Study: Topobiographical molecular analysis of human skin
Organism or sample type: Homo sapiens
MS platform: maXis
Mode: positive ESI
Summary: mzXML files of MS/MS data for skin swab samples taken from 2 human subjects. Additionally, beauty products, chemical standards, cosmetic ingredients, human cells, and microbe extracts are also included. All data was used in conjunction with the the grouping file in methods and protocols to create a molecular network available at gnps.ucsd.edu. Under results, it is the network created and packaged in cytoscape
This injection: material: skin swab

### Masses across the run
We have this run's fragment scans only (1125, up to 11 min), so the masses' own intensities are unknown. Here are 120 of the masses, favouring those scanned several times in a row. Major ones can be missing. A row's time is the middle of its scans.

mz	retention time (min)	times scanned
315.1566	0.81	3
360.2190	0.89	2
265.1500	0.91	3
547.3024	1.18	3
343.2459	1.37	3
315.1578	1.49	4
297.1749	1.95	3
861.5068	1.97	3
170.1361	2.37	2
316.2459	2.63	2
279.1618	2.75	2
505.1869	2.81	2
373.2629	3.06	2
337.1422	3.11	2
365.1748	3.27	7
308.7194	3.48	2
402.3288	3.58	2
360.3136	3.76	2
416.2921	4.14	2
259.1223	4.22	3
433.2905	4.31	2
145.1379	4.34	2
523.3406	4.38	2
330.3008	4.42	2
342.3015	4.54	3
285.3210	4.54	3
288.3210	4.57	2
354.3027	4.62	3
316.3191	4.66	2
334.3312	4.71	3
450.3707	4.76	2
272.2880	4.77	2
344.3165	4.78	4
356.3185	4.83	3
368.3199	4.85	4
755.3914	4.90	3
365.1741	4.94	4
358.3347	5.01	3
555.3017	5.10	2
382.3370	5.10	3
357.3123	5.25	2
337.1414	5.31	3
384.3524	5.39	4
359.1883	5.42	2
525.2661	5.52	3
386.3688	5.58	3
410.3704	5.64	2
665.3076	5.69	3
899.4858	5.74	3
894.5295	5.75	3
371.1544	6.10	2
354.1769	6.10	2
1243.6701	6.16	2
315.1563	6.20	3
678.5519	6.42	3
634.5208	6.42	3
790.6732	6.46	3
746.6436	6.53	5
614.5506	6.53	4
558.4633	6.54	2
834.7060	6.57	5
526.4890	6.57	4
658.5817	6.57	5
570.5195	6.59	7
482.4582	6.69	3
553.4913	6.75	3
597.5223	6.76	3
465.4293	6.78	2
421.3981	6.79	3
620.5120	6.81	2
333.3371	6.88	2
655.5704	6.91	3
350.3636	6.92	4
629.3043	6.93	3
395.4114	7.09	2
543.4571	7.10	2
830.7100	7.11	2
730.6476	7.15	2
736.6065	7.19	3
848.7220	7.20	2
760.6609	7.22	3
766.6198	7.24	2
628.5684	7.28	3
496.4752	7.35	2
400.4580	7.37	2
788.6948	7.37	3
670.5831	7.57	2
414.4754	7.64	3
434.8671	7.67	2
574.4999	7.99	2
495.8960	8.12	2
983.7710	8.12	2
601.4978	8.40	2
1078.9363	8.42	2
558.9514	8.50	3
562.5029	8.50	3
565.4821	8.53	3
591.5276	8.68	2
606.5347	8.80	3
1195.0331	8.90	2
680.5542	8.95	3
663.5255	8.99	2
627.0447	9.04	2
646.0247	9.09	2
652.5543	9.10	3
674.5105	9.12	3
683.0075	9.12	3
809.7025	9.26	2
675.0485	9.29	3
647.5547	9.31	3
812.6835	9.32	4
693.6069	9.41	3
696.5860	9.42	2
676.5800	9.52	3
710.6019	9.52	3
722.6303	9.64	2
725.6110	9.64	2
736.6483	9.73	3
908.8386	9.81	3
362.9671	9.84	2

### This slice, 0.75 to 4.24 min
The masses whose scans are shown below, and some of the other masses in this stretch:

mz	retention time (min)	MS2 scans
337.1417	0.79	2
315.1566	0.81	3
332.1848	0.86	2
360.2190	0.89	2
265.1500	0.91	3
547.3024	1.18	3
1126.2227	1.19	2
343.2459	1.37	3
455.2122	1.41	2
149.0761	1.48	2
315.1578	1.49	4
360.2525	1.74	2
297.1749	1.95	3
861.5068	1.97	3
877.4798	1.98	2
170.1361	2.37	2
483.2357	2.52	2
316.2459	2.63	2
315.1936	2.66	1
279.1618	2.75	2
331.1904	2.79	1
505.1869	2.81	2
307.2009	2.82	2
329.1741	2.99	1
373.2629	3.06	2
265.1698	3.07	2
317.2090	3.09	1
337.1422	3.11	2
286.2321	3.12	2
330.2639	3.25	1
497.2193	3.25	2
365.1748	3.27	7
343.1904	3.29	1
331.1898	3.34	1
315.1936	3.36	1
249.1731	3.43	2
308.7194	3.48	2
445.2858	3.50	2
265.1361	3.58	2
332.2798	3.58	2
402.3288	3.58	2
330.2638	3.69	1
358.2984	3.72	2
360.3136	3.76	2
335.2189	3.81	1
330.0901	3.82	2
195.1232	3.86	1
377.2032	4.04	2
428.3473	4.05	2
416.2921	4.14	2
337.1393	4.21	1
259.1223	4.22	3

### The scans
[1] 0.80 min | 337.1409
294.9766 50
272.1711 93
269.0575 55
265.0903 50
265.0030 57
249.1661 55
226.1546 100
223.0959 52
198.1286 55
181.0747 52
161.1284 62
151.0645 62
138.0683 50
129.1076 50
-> Ion formula probably C19H22NaO4+. This ion alone may not settle the call.

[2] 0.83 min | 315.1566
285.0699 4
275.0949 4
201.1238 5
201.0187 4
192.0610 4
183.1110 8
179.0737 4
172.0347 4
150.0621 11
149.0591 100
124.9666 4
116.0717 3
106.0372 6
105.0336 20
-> Ion formula probably C17H24NaO4+.
Fragment ions: 105.0336 = C7H5O+; 149.0591 = C9H9O2+; 201.1238 = C12H18NaO+
Structure candidates for C17H24O4 [M+Na]+, most likely first: 2-octanoyloxyethyl benzoate, CCCCCCCC(=O)OCCOC(=O)c1ccccc1: 0.19; 2-(2-ethylhexanoyloxy)ethyl benzoate, CCCCC(CC)C(=O)OCCOC(=O)c1ccccc1: 0.05; something else: 0.76

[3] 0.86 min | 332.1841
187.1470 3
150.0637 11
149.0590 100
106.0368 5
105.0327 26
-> Ion formula probably C19H26NO4+. This scan alone may not settle the call.
Fragment ions: 105.0327 = C7H5O+; 149.0590 = C9H9O2+

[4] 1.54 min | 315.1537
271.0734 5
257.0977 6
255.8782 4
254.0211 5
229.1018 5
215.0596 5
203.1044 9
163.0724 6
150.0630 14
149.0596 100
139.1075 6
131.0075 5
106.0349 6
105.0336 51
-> Ion formula probably C17H24NaO4+.
Fragment ions: 105.0336 = C7H5O+; 139.1075 = C7H16NaO+; 149.0596 = C9H9O2+; 163.0724 = C8H12NaO2+
Structure candidates for C17H24O4 [M+Na]+, most likely first: 2-octanoyloxyethyl benzoate, CCCCCCCC(=O)OCCOC(=O)c1ccccc1: 0.19; 2-(2-ethylhexanoyloxy)ethyl benzoate, CCCCC(CC)C(=O)OCCOC(=O)c1ccccc1: 0.05; something else: 0.76

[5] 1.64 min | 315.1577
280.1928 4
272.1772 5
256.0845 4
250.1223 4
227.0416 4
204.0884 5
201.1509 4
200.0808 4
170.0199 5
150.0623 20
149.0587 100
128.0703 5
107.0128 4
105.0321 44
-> Ion formula probably C17H24NaO4+.
Fragment ions: 149.0587 = C9H9O2+
Structure candidates for C17H24O4 [M+Na]+, most likely first: 2-octanoyloxyethyl benzoate, CCCCCCCC(=O)OCCOC(=O)c1ccccc1: 0.19; 2-(2-ethylhexanoyloxy)ethyl benzoate, CCCCC(CC)C(=O)OCCOC(=O)c1ccccc1: 0.05; something else: 0.76

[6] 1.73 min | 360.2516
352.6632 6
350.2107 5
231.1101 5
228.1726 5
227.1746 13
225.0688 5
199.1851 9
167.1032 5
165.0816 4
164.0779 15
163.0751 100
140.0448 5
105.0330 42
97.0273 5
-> Ion formula probably C22H34NO3+.
Fragment ions: 97.0273 = C5H5O2+; 105.0330 = C7H5O+; 163.0751 = C10H11O2+; 228.1726 = C16H22N+

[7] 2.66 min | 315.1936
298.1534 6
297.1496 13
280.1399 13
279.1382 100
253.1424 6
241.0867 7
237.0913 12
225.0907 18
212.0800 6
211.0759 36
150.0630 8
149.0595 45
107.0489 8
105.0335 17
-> Probably not a sample metabolite as such: calcium adduct ion, CaC12H32N2O3Na+.

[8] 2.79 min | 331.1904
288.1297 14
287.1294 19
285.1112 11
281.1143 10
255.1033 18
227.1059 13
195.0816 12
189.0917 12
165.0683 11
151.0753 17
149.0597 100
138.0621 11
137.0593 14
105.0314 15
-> Ion formula probably C20H27O4+.
Fragment ions: 105.0314 = C7H5O+; 137.0593 = C8H9O2+; 149.0597 = C9H9O2+; 151.0753 = C9H11O2+; 165.0683 = C13H9+; 189.0917 = C12H13O2+; 227.1059 = C15H15O2+; 287.1294 = C17H19O4+ loss of C3H8

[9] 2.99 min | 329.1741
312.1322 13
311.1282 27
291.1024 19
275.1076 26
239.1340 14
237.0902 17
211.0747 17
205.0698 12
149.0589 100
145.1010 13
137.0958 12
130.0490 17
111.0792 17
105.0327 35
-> Ion formula probably C20H25O4+.
Fragment ions: 105.0327 = C7H5O+; 111.0792 = C7H11O+; 137.0958 = C9H13O+; 145.1010 = C11H13+; 149.0589 = C9H9O2+; 211.0747 = C14H11O2+

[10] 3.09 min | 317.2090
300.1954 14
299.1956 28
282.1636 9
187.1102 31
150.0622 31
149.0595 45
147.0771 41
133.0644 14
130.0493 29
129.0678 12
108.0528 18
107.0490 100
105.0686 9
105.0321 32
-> Ion formula probably C20H29O3+. This scan alone may not settle the call.
Fragment ions: 105.0321 = C7H5O+; 105.0686 = C8H9+; 107.0490 = C7H7O+; 129.0678 = C10H9+; 133.0644 = C9H9O+; 149.0595 = C9H9O2+; 187.1102 = C13H15O+; 299.1956 = C20H27O2+ loss of H2O
Structure candidates for C20H28O3 [M+H]+, most likely first: CC(C)c1cc(C=O)c(C2(C)CCCC(C)(C)C2C=O)cc1O: 0.24; something else: 0.76

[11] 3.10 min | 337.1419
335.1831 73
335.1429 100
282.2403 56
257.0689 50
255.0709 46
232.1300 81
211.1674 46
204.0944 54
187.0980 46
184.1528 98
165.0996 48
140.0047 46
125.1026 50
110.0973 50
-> Ion formula probably C19H22NaO4+. This ion alone may not settle the call.

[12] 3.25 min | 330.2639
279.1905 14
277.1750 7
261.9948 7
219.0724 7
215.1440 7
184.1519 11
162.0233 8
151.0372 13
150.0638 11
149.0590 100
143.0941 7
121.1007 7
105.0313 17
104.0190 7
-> Ion formula probably C18H36NO4+.
Fragment ions: 105.0313 = C7H5O+; 121.1007 = C9H13+; 149.0590 = C9H9O2+

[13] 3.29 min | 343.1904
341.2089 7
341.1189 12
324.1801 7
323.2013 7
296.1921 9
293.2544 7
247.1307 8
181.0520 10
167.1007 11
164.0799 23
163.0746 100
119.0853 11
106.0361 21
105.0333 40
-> Ion formula probably C21H27O4+.
Fragment ions: 105.0333 = C7H5O+; 119.0853 = C9H11+; 163.0746 = C10H11O2+; 247.1307 = C15H19O3+ loss of C6H8O

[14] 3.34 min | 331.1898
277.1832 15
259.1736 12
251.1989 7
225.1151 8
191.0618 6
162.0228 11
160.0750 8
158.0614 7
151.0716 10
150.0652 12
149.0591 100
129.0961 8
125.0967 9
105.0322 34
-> Ion formula probably C20H27O4+. This scan alone may not settle the call.
Fragment ions: 105.0322 = C7H5O+; 125.0967 = C8H13O+; 149.0591 = C9H9O2+

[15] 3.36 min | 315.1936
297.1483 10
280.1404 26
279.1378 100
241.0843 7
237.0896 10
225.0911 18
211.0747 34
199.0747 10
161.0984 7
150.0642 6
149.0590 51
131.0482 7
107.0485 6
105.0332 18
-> Probably not a sample metabolite as such: calcium adduct ion, CaC12H32N2O3Na+.

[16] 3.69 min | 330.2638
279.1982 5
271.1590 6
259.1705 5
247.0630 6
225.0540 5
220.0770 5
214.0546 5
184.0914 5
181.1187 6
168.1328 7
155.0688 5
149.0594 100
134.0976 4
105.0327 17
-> Ion formula probably C18H36NO4+. This scan alone may not settle the call.
Fragment ions: 105.0327 = C7H5O+; 149.0594 = C9H9O2+; 155.0688 = C8H11O3+

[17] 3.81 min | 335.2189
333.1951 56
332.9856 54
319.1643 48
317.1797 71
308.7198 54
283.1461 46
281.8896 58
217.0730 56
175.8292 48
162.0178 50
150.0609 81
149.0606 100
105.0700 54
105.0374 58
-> Ion formula probably C20H31O4+. This scan alone may not settle the call. Some main peaks are unassigned, so the spectrum may be mixed.

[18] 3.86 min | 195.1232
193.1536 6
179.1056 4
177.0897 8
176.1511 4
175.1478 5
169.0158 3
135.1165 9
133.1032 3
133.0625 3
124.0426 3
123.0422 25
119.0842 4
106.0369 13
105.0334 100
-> Ion formula probably C8H19O5+. May be an in-source fragment.

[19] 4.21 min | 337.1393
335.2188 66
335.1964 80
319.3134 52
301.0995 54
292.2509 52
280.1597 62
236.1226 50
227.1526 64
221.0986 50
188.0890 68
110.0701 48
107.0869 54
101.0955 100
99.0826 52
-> Ion formula probably C19H22NaO4+. This ion alone may not settle the call.

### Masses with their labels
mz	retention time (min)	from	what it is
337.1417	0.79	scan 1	tentatively C19H22NaO4+
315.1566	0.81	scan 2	tentatively C17H24NaO4+
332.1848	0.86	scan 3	tentatively C19H26NO4+
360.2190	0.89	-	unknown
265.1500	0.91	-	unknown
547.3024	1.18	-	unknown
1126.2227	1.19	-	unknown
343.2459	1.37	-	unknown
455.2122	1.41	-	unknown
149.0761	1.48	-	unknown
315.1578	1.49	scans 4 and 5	tentatively C17H24NaO4+
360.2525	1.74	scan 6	tentatively C22H34NO3+
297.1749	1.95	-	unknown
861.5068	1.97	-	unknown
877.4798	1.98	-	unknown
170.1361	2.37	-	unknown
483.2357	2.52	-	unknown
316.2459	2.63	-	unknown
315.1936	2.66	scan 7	probably a calcium adduct ion
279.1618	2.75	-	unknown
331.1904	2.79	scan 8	tentatively C20H27O4+
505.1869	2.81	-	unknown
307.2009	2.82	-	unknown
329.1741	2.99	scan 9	tentatively C20H25O4+
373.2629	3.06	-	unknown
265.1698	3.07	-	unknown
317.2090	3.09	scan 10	tentatively C20H29O3+
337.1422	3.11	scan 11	tentatively C19H22NaO4+
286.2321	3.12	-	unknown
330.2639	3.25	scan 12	tentatively C18H36NO4+
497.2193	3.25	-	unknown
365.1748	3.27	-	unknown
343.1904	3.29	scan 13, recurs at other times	tentatively C21H27O4+ (perhaps background, or a peak's tail)
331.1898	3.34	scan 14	tentatively C20H27O4+
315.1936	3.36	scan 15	probably a calcium adduct ion
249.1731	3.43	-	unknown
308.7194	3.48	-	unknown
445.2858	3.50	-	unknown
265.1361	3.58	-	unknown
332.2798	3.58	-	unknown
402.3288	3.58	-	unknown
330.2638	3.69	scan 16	tentatively C18H36NO4+
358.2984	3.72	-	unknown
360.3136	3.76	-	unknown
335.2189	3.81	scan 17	tentatively C20H31O4+ (the spectrum may be mixed)
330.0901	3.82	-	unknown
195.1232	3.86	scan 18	tentatively C8H19O5+
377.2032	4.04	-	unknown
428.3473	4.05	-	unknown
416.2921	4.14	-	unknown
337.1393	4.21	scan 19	tentatively C19H22NaO4+
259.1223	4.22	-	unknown